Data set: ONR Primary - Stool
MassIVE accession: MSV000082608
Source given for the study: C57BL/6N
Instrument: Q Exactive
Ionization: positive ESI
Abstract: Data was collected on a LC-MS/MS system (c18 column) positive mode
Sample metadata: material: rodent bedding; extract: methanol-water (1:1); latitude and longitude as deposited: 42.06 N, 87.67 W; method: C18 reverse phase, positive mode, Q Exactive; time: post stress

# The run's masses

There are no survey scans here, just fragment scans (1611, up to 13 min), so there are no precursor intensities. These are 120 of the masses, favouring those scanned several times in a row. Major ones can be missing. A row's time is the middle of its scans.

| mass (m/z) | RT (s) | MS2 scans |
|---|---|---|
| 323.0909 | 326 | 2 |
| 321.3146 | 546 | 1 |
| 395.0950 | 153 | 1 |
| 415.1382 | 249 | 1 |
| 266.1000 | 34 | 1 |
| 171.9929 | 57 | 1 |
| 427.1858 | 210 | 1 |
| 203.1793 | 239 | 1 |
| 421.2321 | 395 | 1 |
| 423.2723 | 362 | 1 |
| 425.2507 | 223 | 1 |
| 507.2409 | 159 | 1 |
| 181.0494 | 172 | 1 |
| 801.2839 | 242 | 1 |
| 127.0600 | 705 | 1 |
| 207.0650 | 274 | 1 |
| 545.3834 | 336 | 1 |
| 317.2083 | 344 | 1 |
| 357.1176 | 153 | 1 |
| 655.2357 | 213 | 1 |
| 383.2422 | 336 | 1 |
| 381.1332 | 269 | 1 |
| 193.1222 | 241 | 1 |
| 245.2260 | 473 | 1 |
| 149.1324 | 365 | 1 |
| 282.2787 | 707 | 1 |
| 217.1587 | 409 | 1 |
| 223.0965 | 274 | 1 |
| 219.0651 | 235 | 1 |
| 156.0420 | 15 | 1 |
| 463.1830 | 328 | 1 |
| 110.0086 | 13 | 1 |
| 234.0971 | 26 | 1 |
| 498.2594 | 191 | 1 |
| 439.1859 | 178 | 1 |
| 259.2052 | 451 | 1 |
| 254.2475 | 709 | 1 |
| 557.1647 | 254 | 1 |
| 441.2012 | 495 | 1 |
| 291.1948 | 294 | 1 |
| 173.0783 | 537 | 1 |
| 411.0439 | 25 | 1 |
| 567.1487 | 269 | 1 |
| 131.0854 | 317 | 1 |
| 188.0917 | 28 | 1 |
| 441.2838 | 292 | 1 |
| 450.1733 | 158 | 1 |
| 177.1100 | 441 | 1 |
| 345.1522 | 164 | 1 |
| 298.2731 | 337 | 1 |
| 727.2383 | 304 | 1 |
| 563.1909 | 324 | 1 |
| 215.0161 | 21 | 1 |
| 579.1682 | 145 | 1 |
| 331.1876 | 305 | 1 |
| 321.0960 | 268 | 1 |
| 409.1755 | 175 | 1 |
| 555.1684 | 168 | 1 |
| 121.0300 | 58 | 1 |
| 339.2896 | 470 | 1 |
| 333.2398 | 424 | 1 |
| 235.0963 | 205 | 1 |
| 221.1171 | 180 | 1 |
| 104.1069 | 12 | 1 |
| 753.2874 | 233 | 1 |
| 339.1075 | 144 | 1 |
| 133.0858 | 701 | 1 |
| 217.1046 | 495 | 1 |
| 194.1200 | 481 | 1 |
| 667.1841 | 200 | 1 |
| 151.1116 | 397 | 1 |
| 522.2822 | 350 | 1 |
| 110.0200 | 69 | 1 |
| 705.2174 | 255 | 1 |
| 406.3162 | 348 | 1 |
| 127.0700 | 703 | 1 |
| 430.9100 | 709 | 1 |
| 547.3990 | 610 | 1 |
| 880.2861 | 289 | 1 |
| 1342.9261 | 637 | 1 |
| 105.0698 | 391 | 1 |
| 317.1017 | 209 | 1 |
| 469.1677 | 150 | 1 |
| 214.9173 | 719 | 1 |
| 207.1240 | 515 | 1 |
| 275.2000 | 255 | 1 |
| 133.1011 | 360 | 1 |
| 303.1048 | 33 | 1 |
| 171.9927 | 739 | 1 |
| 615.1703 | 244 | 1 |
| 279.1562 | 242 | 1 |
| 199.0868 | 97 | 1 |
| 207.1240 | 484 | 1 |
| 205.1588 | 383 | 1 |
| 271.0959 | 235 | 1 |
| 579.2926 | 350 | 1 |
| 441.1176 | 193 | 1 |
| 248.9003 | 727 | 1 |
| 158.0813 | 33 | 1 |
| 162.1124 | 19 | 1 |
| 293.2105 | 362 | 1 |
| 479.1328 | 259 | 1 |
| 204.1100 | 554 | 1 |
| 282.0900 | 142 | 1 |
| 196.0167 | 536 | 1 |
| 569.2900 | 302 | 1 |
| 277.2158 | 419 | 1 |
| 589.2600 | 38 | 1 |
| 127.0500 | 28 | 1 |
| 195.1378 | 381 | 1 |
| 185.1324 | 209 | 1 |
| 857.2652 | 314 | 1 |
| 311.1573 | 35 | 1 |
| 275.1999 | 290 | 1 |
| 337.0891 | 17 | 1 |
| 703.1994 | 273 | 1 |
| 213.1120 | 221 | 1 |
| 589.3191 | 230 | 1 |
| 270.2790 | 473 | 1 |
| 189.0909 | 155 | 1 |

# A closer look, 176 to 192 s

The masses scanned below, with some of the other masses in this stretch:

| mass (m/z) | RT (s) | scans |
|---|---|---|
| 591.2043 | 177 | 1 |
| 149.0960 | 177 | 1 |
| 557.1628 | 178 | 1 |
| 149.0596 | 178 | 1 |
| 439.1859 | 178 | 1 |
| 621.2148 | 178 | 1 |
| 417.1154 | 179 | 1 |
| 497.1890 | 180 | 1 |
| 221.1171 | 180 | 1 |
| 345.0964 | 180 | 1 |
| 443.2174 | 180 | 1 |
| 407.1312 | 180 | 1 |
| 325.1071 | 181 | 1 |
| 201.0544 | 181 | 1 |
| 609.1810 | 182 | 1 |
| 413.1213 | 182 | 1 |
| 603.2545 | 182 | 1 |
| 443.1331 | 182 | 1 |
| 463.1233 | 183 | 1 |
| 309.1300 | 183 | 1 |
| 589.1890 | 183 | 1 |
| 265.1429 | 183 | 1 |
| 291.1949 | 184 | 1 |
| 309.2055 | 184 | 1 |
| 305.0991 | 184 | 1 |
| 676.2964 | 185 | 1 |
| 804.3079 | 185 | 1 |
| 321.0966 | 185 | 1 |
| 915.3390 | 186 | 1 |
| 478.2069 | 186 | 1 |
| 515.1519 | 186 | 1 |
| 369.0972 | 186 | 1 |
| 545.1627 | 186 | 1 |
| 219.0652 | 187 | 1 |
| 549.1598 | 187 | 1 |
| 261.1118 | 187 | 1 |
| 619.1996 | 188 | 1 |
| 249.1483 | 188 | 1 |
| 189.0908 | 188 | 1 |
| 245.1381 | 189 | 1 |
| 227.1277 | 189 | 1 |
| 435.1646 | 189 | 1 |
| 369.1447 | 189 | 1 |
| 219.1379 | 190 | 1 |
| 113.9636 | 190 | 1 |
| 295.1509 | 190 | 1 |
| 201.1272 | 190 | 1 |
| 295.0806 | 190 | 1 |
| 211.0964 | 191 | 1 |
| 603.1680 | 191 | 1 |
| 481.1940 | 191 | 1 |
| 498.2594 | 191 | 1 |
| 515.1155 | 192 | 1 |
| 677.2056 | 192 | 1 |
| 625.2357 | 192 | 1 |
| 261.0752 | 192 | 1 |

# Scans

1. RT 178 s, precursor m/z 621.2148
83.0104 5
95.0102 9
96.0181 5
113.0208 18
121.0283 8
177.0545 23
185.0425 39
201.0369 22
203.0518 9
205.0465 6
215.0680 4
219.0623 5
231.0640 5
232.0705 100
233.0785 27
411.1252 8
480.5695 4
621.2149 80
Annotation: Tentatively COc1cc(C(O)C(COC2OC(CO)C(O)C(O)C2O)Oc2c(OC)cc(C=CCO)cc2OC)cc(OC)c1O or a related isomer (C28H38O14, [M+Na]+).
Chance of each structure for C28H38O14 [M+Na]+: COc1cc(C(O)C(COC2OC(CO)C(O)C(O)C2O)Oc2c(OC)cc(C=CCO)cc2OC)cc(OC)c1O, p=12%; COc1cc(C(O)C(COC2C(O)OC(CO)C(O)C2O)Oc2c(OC)cc(C=CCO)cc2OC)cc(OC)c1O, p=4%; COc1cc(C(OC2OC(CO)C(O)C(O)C2O)C(CO)Oc2c(OC)cc(C=CCO)cc2OC)cc(OC)c1O, p=4%; something else, p=80%
Peak formulas, by exact mass: 83.0104 = C2H4NaO2+; 95.0102 = C3H4NaO2+; 113.0208 = C3H6NaO3+; 121.0283 = C7H5O2+; 177.0545 = C10H9O3+; 185.0425 = C6H10NaO5+; 201.0369 = C6H10NaO6+; 203.0518 = C6H12NaO6+; 205.0465 = C9H10NaO4+; 215.0680 = C11H12NaO3+; 219.0623 = C10H12NaO4+; 232.0705 = C11H13NaO4+•; 233.0785 = C11H14NaO4+; 411.1252 = C17H24NaO10+; 621.2149 = C28H38NaO14+ (precursor)

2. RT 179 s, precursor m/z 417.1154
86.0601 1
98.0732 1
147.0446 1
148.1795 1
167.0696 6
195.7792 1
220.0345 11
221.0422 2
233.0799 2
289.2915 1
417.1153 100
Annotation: Best ion formula, uncertain: C19H22NaO9+.
Chance of each structure for C19H22O9 [M+Na]+: COc1cc(C(O)C(CO)Oc2c(OC)cc(C(=O)O)cc2OC)ccc1O, p=17%; something else, p=83%
Peak formulas, by exact mass: 147.0446 = C9H7O2+; 167.0696 = C9H11O3+; 220.0345 = C9H9NaO5+•; 221.0422 = C9H10NaO5+; 233.0799 = C13H13O4+; 417.1153 = C19H22NaO9+ (precursor)

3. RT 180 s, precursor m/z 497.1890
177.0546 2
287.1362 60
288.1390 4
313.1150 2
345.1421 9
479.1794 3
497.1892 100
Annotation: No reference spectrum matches. Formula candidates: C24H30N2NaO8+ 0.76. Top candidate: [M+Na]+ of C24H30N2O8. If C24H30N2NaO8+: assigned product ions: 479.1794 C24H28N2NaO7+, 345.1421 C16H22N2NaO5+, 287.1362 C14H20N2NaO3+.

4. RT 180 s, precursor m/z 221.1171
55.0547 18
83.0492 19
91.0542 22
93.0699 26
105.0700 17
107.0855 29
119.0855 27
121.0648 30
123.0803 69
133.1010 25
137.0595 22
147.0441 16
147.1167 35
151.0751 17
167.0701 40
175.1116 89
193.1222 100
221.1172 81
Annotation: Composition C13H17O3+; not identified further.
Peak formulas, by exact mass: 55.0547 = C4H7+; 83.0492 = C5H7O+; 91.0542 = C7H7+; 93.0699 = C7H9+; 105.0700 = C8H9+; 107.0855 = C8H11+; 119.0855 = C9H11+; 121.0648 = C8H9O+; 123.0803 = C8H11O+ (C5H6O2 lost); 133.1010 = C10H13+ (C3H4O3 lost); 137.0595 = C8H9O2+ (C5H8O lost); 147.0441 = C9H7O2+ (C4H10O lost); 147.1167 = C11H15+ (C2H2O3 lost); 151.0751 = C9H11O2+ (C4H6O lost); 167.0701 = C9H11O3+ (C4H6 lost); 175.1116 = C12H15O+ (CH2O2 lost); 193.1222 = C12H17O2+ (CO lost); 221.1172 = C13H17O3+ (precursor)

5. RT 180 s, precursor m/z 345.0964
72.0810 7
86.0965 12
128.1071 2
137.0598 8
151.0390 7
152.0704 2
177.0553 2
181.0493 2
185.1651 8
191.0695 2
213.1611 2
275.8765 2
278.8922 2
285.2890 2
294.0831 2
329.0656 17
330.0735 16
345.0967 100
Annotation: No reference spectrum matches. No formula scored well. Fragments with one fitting formula: 152.0704 C8H10NO2+, 137.0598 C8H9O2+, 128.1071 C7H14NO+, 86.0965 C5H12N+, 72.0810 C4H10N+.

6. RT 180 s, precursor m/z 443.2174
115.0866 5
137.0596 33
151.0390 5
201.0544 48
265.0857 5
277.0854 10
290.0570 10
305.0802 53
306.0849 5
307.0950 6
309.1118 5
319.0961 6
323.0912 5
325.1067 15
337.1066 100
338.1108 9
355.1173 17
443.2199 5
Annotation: Best ion formula, uncertain: C24H31N2O6+. Much of the strong signal is not assigned to this ion.

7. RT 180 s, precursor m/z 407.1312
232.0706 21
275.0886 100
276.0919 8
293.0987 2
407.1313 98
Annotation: Best ion formula, uncertain: C18H24NaO9+.
Peak formulas, by exact mass: 232.0706 = C11H13NaO4+•; 275.0886 = C13H16NaO5+; 407.1313 = C18H24NaO9+ (precursor)

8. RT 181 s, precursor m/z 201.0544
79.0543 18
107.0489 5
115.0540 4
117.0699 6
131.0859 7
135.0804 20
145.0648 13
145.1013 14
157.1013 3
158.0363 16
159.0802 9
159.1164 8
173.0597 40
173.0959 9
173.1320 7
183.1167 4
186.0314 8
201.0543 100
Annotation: Composition C12H9O3+; not identified further.

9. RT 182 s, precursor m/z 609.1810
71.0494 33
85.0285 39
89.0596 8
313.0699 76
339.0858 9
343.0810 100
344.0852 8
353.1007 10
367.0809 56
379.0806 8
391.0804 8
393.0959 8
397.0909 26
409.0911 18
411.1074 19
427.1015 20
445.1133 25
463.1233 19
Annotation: Tentatively COc1cc(-c2cc(=O)c3c(O)c(C4OC(CO)C(O)C(O)C4OC4OC(C)C(O)C(O)C4O)c(O)cc3o2)ccc1O or a related isomer (C28H32O15, [M+H]+). Class: Flavonoids.
Chance of each structure for C28H32O15 [M+H]+: COc1cc(-c2cc(=O)c3c(O)c(C4OC(CO)C(O)C(O)C4OC4OC(C)C(O)C(O)C4O)c(O)cc3o2)ccc1O, p=8%; COc1ccc(-c2cc(=O)c3c(O)c(C4OC(CO)C(O)C(O)C4OC4OC(C)C(O)C(O)C4O)c(O)cc3o2)cc1O (in silico), p=5%; COc1cc2oc(-c3ccc(O)c(O)c3)cc(=O)c2c(O)c1C1OC(CO)C(O)C(O)C1OC1OC(C)C(O)C(O)C1O, p=3%; something else, p=84%
Peak formulas, by exact mass: 71.0494 = C4H7O+; 85.0285 = C4H5O2+; 89.0596 = C4H9O2+; 313.0699 = C17H13O6+; 339.0858 = C19H15O6+; 343.0810 = C18H15O7+; 353.1007 = C20H17O6+; 367.0809 = C20H15O7+; 397.0909 = C21H17O8+; 411.1074 = C22H19O8+; 427.1015 = C22H19O9+; 445.1133 = C22H21O10+; 463.1233 = C22H23O11+

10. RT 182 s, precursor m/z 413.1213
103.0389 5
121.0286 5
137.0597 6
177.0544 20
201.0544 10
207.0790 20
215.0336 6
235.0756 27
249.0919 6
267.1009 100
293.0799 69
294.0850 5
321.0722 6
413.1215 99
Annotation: Best ion formula, uncertain: C20H22NaO8+. This ion alone may not settle the call.
Peak formulas, by exact mass: 103.0389 = C4H7O3+; 121.0286 = C7H5O2+; 137.0597 = C8H9O2+; 177.0544 = C10H9O3+; 201.0544 = C12H9O3+; 215.0336 = C12H7O4+; 235.0756 = C16H11O2+; 267.1009 = C17H15O3+; 293.0799 = C18H13O4+; 321.0722 = C17H14NaO5+ (C3H8O3 lost); 413.1215 = C20H22NaO8+ (precursor)

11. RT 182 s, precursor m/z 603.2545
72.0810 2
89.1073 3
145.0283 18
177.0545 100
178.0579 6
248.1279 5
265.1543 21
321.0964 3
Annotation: Composition C30H39N2O11+; not identified further.
Peak formulas, by exact mass: 145.0283 = C9H5O2+; 177.0545 = C10H9O3+; 248.1279 = C14H18NO3+; 265.1543 = C14H21N2O3+

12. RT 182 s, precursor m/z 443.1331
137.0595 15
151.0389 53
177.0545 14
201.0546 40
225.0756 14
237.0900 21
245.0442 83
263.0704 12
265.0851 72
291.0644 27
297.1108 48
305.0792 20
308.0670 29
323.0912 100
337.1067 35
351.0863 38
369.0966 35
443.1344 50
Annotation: Best ion formula, uncertain: C23H23O9+.
Peak formulas, by exact mass: 137.0595 = C8H9O2+; 151.0389 = C8H7O3+; 177.0545 = C10H9O3+; 201.0546 = C12H9O3+; 225.0756 = C11H13O5+; 237.0900 = C16H13O2+; 245.0442 = C13H9O5+; 263.0704 = C17H11O3+; 265.0851 = C17H13O3+; 291.0644 = C18H11O4+; 297.1108 = C18H17O4+; 308.0670 = C18H12O5+•; 323.0912 = C19H15O5+; 337.1067 = C20H17O5+; 351.0863 = C20H15O6+ (C3H8O3 lost); 369.0966 = C20H17O7+ (C3H6O2 lost); 443.1344 = C23H23O9+ (precursor)

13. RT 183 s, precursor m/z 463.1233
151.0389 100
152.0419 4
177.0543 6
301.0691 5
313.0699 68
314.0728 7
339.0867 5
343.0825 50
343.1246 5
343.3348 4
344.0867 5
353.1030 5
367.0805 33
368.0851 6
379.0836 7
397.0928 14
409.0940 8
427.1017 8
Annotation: Composition C22H23O11+; not identified further.
Peak formulas, by exact mass: 151.0389 = C8H7O3+; 177.0543 = C10H9O3+; 313.0699 = C17H13O6+; 339.0867 = C19H15O6+; 353.1030 = C20H17O6+; 367.0805 = C20H15O7+; 397.0928 = C21H17O8+; 427.1017 = C22H19O9+ (2 H2O lost)

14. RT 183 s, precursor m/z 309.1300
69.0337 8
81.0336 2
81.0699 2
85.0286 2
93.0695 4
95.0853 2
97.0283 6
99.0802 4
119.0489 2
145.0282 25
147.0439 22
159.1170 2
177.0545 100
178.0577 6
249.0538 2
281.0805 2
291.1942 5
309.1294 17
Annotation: Best ion formula, uncertain: C14H22NaO6+. The call may need more than this one scan.

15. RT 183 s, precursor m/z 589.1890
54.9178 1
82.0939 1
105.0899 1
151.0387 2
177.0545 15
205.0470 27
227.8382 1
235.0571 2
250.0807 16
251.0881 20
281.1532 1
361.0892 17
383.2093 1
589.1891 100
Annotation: Likely formula C27H34O13 ([M+Na]+, ion C27H34NaO13+).
Chance of each structure for C27H34O13 [M+Na]+: COc1cc(C=CC(=O)OCC2OC(Oc3c(OC)cc(CC(O)CO)cc3OC)C(O)C(O)C2O)ccc1O (in silico), p=14%; something else, p=86%
Peak formulas, by exact mass: 151.0387 = C8H7O3+; 177.0545 = C10H9O3+; 205.0470 = C9H10NaO4+; 235.0571 = C10H12NaO5+; 250.0807 = C11H15NaO5+•; 251.0881 = C11H16NaO5+; 281.1532 = C19H21O2+; 361.0892 = C16H18NaO8+; 589.1891 = C27H34NaO13+ (precursor)

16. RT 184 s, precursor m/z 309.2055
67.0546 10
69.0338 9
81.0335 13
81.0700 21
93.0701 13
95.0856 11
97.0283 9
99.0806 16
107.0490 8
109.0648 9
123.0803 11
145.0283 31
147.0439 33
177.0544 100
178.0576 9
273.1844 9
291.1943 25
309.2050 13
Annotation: Composition C18H29O4+; not identified further. This ion alone may not settle the call.
Peak formulas, by exact mass: 67.0546 = C5H7+; 69.0338 = C4H5O+; 81.0335 = C5H5O+; 81.0700 = C6H9+; 93.0701 = C7H9+; 95.0856 = C7H11+; 97.0283 = C5H5O2+; 99.0806 = C6H11O+; 107.0490 = C7H7O+; 109.0648 = C7H9O+; 123.0803 = C8H11O+; 145.0283 = C9H5O2+; 147.0439 = C9H7O2+; 273.1844 = C18H25O2+ (2 H2O lost); 291.1943 = C18H27O3+ (H2O lost); 309.2050 = C18H29O4+ (precursor)

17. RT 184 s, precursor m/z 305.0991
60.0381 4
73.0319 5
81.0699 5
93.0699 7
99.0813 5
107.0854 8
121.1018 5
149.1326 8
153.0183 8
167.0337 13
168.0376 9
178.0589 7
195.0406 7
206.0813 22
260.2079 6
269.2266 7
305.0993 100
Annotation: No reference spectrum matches. No formula scored well. Fragments with one fitting formula: 149.1326 C11H17+, 107.0854 C8H11+, 93.0699 C7H9+, 81.0699 C6H9+.

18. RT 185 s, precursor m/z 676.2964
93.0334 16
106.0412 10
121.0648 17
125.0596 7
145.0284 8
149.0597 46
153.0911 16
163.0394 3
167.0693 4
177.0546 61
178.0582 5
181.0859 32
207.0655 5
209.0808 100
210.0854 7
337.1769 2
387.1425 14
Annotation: Likely formula C34H42O13 ([M+NH4]+, ion C34H46NO13+).
Peak formulas, by exact mass: 93.0334 = C6H5O+; 106.0412 = C7H6O+•; 121.0648 = C8H9O+; 125.0596 = C7H9O2+; 145.0284 = C9H5O2+; 149.0597 = C9H9O2+; 153.0911 = C9H13O2+; 177.0546 = C10H9O3+; 181.0859 = C10H13O3+; 207.0655 = C11H11O4+; 209.0808 = C11H13O4+; 387.1425 = C21H23O7+

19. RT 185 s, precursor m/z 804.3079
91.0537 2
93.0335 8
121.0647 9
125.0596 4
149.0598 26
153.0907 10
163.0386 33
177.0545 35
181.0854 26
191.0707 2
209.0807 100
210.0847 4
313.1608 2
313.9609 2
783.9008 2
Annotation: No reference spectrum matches. No formula scored well. Fragments with one fitting formula: 121.0647 C8H9O+, 93.0335 C6H5O+.

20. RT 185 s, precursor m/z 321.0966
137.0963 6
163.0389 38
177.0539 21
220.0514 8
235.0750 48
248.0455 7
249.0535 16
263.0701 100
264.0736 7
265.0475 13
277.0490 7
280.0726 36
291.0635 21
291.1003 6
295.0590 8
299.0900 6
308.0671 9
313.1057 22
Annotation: Composition C16H17O7+; not identified further. A better scan would help confirm this. Much of the strong signal is not assigned to this ion.

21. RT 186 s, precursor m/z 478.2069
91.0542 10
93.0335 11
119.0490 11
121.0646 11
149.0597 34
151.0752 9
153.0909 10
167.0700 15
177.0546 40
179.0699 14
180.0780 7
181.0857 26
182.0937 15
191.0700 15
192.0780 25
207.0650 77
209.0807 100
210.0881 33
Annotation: Best ion formula, uncertain: C24H32NO9+.
Peak formulas, by exact mass: 91.0542 = C7H7+; 93.0335 = C6H5O+; 119.0490 = C8H7O+; 121.0646 = C8H9O+; 149.0597 = C9H9O2+; 151.0752 = C9H11O2+; 153.0909 = C9H13O2+; 167.0700 = C9H11O3+; 177.0546 = C10H9O3+; 179.0699 = C10H11O3+; 181.0857 = C10H13O3+; 182.0937 = C10H14O3+•; 191.0700 = C11H11O3+; 192.0780 = C11H12O3+•; 207.0650 = C11H11O4+; 209.0807 = C11H13O4+; 210.0881 = C11H14O4+•

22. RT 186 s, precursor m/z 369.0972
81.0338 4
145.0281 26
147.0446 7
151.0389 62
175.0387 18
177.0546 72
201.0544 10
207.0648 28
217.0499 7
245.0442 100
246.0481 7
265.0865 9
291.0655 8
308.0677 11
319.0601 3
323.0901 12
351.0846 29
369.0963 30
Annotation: Composition C20H17O7+; not identified further.
Peak formulas, by exact mass: 81.0338 = C5H5O+; 145.0281 = C9H5O2+; 147.0446 = C9H7O2+; 151.0389 = C8H7O3+; 175.0387 = C10H7O3+; 177.0546 = C10H9O3+; 201.0544 = C12H9O3+; 207.0648 = C11H11O4+; 217.0499 = C12H9O4+; 245.0442 = C13H9O5+; 265.0865 = C17H13O3+; 291.0655 = C18H11O4+ (C2H6O3 lost); 308.0677 = C18H12O5+•; 323.0901 = C19H15O5+ (CH2O2 lost); 369.0963 = C20H17O7+ (precursor)

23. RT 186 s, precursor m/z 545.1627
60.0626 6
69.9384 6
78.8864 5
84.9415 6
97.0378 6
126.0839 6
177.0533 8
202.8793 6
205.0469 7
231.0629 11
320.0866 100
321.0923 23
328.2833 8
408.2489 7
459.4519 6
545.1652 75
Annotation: Best ion formula, uncertain: C25H30NaO12+. A better scan would help confirm this.
Peak formulas, by exact mass: 205.0469 = C9H10NaO4+; 231.0629 = C11H12NaO4+; 320.0866 = C14H17NaO7+•; 545.1652 = C25H30NaO12+ (precursor)

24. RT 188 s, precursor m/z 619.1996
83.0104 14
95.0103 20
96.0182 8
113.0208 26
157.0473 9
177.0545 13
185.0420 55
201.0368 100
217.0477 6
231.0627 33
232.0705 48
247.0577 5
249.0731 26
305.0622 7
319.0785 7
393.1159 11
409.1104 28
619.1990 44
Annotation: Likely formula C28H36O14 ([M+Na]+, ion C28H36NaO14+).
Peak formulas, by exact mass: 83.0104 = C2H4NaO2+; 95.0103 = C3H4NaO2+; 113.0208 = C3H6NaO3+; 157.0473 = C5H10NaO4+; 177.0545 = C10H9O3+; 185.0420 = C6H10NaO5+; 201.0368 = C6H10NaO6+; 217.0477 = C10H10NaO4+; 231.0627 = C11H12NaO4+; 232.0705 = C11H13NaO4+•; 247.0577 = C11H12NaO5+; 249.0731 = C11H14NaO5+; 305.0622 = C13H14NaO7+; 319.0785 = C14H16NaO7+; 393.1159 = C17H22NaO9+; 409.1104 = C17H22NaO10+; 619.1990 = C28H36NaO14+ (precursor)

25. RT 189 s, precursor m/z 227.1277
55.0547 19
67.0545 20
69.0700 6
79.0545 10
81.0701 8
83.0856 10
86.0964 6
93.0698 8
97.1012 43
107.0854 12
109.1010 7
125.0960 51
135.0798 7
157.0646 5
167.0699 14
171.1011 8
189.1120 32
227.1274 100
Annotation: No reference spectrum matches. No formula scored well. Neutral losses: C6H10O4 to 81.0701. Fragments with one fitting formula: 125.0960 C8H13O+, 109.1010 C8H13+, 107.0854 C8H11+, 97.1012 C7H13+, 93.0698 C7H9+, 86.0964 C5H12N+, 83.0856 C6H11+, 81.0701 C6H9+, 79.0545 C6H7+, 69.0700 C5H9+, 67.0545 C5H7+, 55.0547 C4H7+.

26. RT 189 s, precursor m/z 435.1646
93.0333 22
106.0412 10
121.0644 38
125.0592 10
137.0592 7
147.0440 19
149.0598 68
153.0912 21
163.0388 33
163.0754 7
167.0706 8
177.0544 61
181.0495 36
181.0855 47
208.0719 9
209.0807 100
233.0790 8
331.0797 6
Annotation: Likely formula C22H26O9 ([M+H]+, ion C22H27O9+).
Peak formulas, by exact mass: 93.0333 = C6H5O+; 106.0412 = C7H6O+•; 121.0644 = C8H9O+; 125.0592 = C7H9O2+; 137.0592 = C8H9O2+; 147.0440 = C9H7O2+; 149.0598 = C9H9O2+; 153.0912 = C9H13O2+; 163.0388 = C9H7O3+; 163.0754 = C10H11O2+; 167.0706 = C9H11O3+; 177.0544 = C10H9O3+; 181.0495 = C9H9O4+; 181.0855 = C10H13O3+; 209.0807 = C11H13O4+

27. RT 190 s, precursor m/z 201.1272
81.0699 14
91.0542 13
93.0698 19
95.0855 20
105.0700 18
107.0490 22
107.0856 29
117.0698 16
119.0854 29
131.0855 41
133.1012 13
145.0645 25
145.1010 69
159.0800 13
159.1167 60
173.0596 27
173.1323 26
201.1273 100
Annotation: Composition C14H17O+; not identified further.
Peak formulas, by exact mass: 81.0699 = C6H9+; 91.0542 = C7H7+; 93.0698 = C7H9+; 95.0855 = C7H11+; 105.0700 = C8H9+ (C6H8O lost); 107.0490 = C7H7O+ (C7H10 lost); 107.0856 = C8H11+ (C6H6O lost); 117.0698 = C9H9+ (C5H8O lost); 119.0854 = C9H11+ (C5H6O lost); 131.0855 = C10H11+ (C4H6O lost); 133.1012 = C10H13+ (C4H4O lost); 145.0645 = C10H9O+ (C4H8 lost); 145.1010 = C11H13+ (C3H4O lost); 159.0800 = C11H11O+ (C3H6 lost); 159.1167 = C12H15+ (C2H2O lost); 173.1323 = C13H17+ (CO lost); 201.1273 = C14H17O+ (precursor)

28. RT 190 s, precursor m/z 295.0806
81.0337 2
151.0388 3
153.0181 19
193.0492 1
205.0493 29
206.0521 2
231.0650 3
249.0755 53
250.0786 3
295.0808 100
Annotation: Likely formula C14H14O7 ([M+H]+, ion C14H15O7+). Class: Benzopyrans.
Chance of each structure for C14H14O7 [M+H]+: O=C(O)C(O)CCCc1cc(=O)c2c(O)cc(O)cc2o1 (in silico), p=15%; something else, p=85%
Peak formulas, by exact mass: 151.0388 = C8H7O3+; 153.0181 = C7H5O4+; 205.0493 = C11H9O4+ (C3H6O3 lost); 231.0650 = C13H11O4+ (CH2O2 + H2O lost); 249.0755 = C13H13O5+ (CH2O2 lost); 295.0808 = C14H15O7+ (precursor)

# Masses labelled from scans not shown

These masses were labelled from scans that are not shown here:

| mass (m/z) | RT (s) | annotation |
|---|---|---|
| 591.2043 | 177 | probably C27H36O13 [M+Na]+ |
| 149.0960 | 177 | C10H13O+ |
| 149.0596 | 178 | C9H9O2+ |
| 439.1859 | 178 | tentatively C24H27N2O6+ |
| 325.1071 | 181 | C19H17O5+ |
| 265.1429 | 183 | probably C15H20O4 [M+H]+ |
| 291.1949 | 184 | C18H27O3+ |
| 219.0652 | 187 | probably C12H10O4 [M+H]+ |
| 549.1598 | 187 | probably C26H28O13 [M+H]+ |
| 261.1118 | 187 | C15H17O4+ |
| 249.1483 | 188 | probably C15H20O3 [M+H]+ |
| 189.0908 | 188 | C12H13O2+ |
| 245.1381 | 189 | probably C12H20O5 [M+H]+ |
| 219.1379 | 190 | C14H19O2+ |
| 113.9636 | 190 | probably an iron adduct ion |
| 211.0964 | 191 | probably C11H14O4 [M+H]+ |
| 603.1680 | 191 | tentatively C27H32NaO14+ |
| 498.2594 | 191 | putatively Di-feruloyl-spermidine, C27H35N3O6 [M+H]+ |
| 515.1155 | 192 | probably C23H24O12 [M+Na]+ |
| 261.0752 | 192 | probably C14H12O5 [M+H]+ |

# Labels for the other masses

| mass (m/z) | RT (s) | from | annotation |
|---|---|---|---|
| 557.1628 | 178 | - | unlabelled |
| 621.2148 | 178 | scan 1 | tentatively COc1cc(C(O)C(COC2OC(CO)C(O)C(O)C2O)Oc2c(OC)cc(C=CCO)cc2OC)cc(OC)c1O or an isomer, C28H38O14 [M+Na]+ |
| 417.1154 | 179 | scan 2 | tentatively C19H22NaO9+ |
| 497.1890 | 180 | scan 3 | unlabelled |
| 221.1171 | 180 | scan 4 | C13H17O3+ |
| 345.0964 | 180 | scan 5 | unlabelled |
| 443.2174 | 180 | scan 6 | tentatively C24H31N2O6+ (the spectrum may be mixed) |
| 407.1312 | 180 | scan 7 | tentatively C18H24NaO9+ |
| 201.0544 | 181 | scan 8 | probably C12H9O3+ |
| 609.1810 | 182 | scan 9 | tentatively COc1cc(-c2cc(=O)c3c(O)c(C4OC(CO)C(O)C(O)C4OC4OC(C)C(O)C(O)C4O)c(O)cc3o2)ccc1O or an isomer, C28H32O15 [M+H]+ |
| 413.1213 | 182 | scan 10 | tentatively C20H22NaO8+ |
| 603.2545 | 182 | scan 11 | C30H39N2O11+ |
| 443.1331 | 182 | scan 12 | tentatively C23H23O9+ |
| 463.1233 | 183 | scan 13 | C22H23O11+ |
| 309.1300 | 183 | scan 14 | tentatively C14H22NaO6+ |
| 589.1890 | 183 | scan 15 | probably C27H34O13 [M+Na]+ |
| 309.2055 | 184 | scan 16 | probably C18H29O4+ |
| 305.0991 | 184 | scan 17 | unlabelled |
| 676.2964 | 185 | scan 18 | probably C34H42O13 [M+NH4]+ |
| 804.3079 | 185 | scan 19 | unlabelled |
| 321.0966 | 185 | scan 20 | probably C16H17O7+ (the spectrum may be mixed) |
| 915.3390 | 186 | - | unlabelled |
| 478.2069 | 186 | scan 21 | tentatively C24H32NO9+ |
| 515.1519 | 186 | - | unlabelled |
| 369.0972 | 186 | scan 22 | C20H17O7+ |
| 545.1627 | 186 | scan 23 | tentatively C25H30NaO12+ |
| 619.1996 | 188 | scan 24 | probably C28H36O14 [M+Na]+ |
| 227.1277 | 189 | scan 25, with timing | probably [M+H-H2O]+ of the molecule that gives 245.1381 (C12H20O5) |
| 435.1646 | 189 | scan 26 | probably C22H26O9 [M+H]+ |
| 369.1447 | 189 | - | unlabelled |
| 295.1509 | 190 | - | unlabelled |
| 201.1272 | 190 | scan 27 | C14H17O+ |
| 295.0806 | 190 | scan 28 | probably C14H14O7 [M+H]+ |
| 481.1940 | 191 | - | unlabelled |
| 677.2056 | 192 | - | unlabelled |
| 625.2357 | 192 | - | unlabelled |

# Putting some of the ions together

- At 189 s, 2 masses probably come from one molecule, C12H20O5: 245.1381 [M+H]+ and 227.1277 [M+H-H2O]+.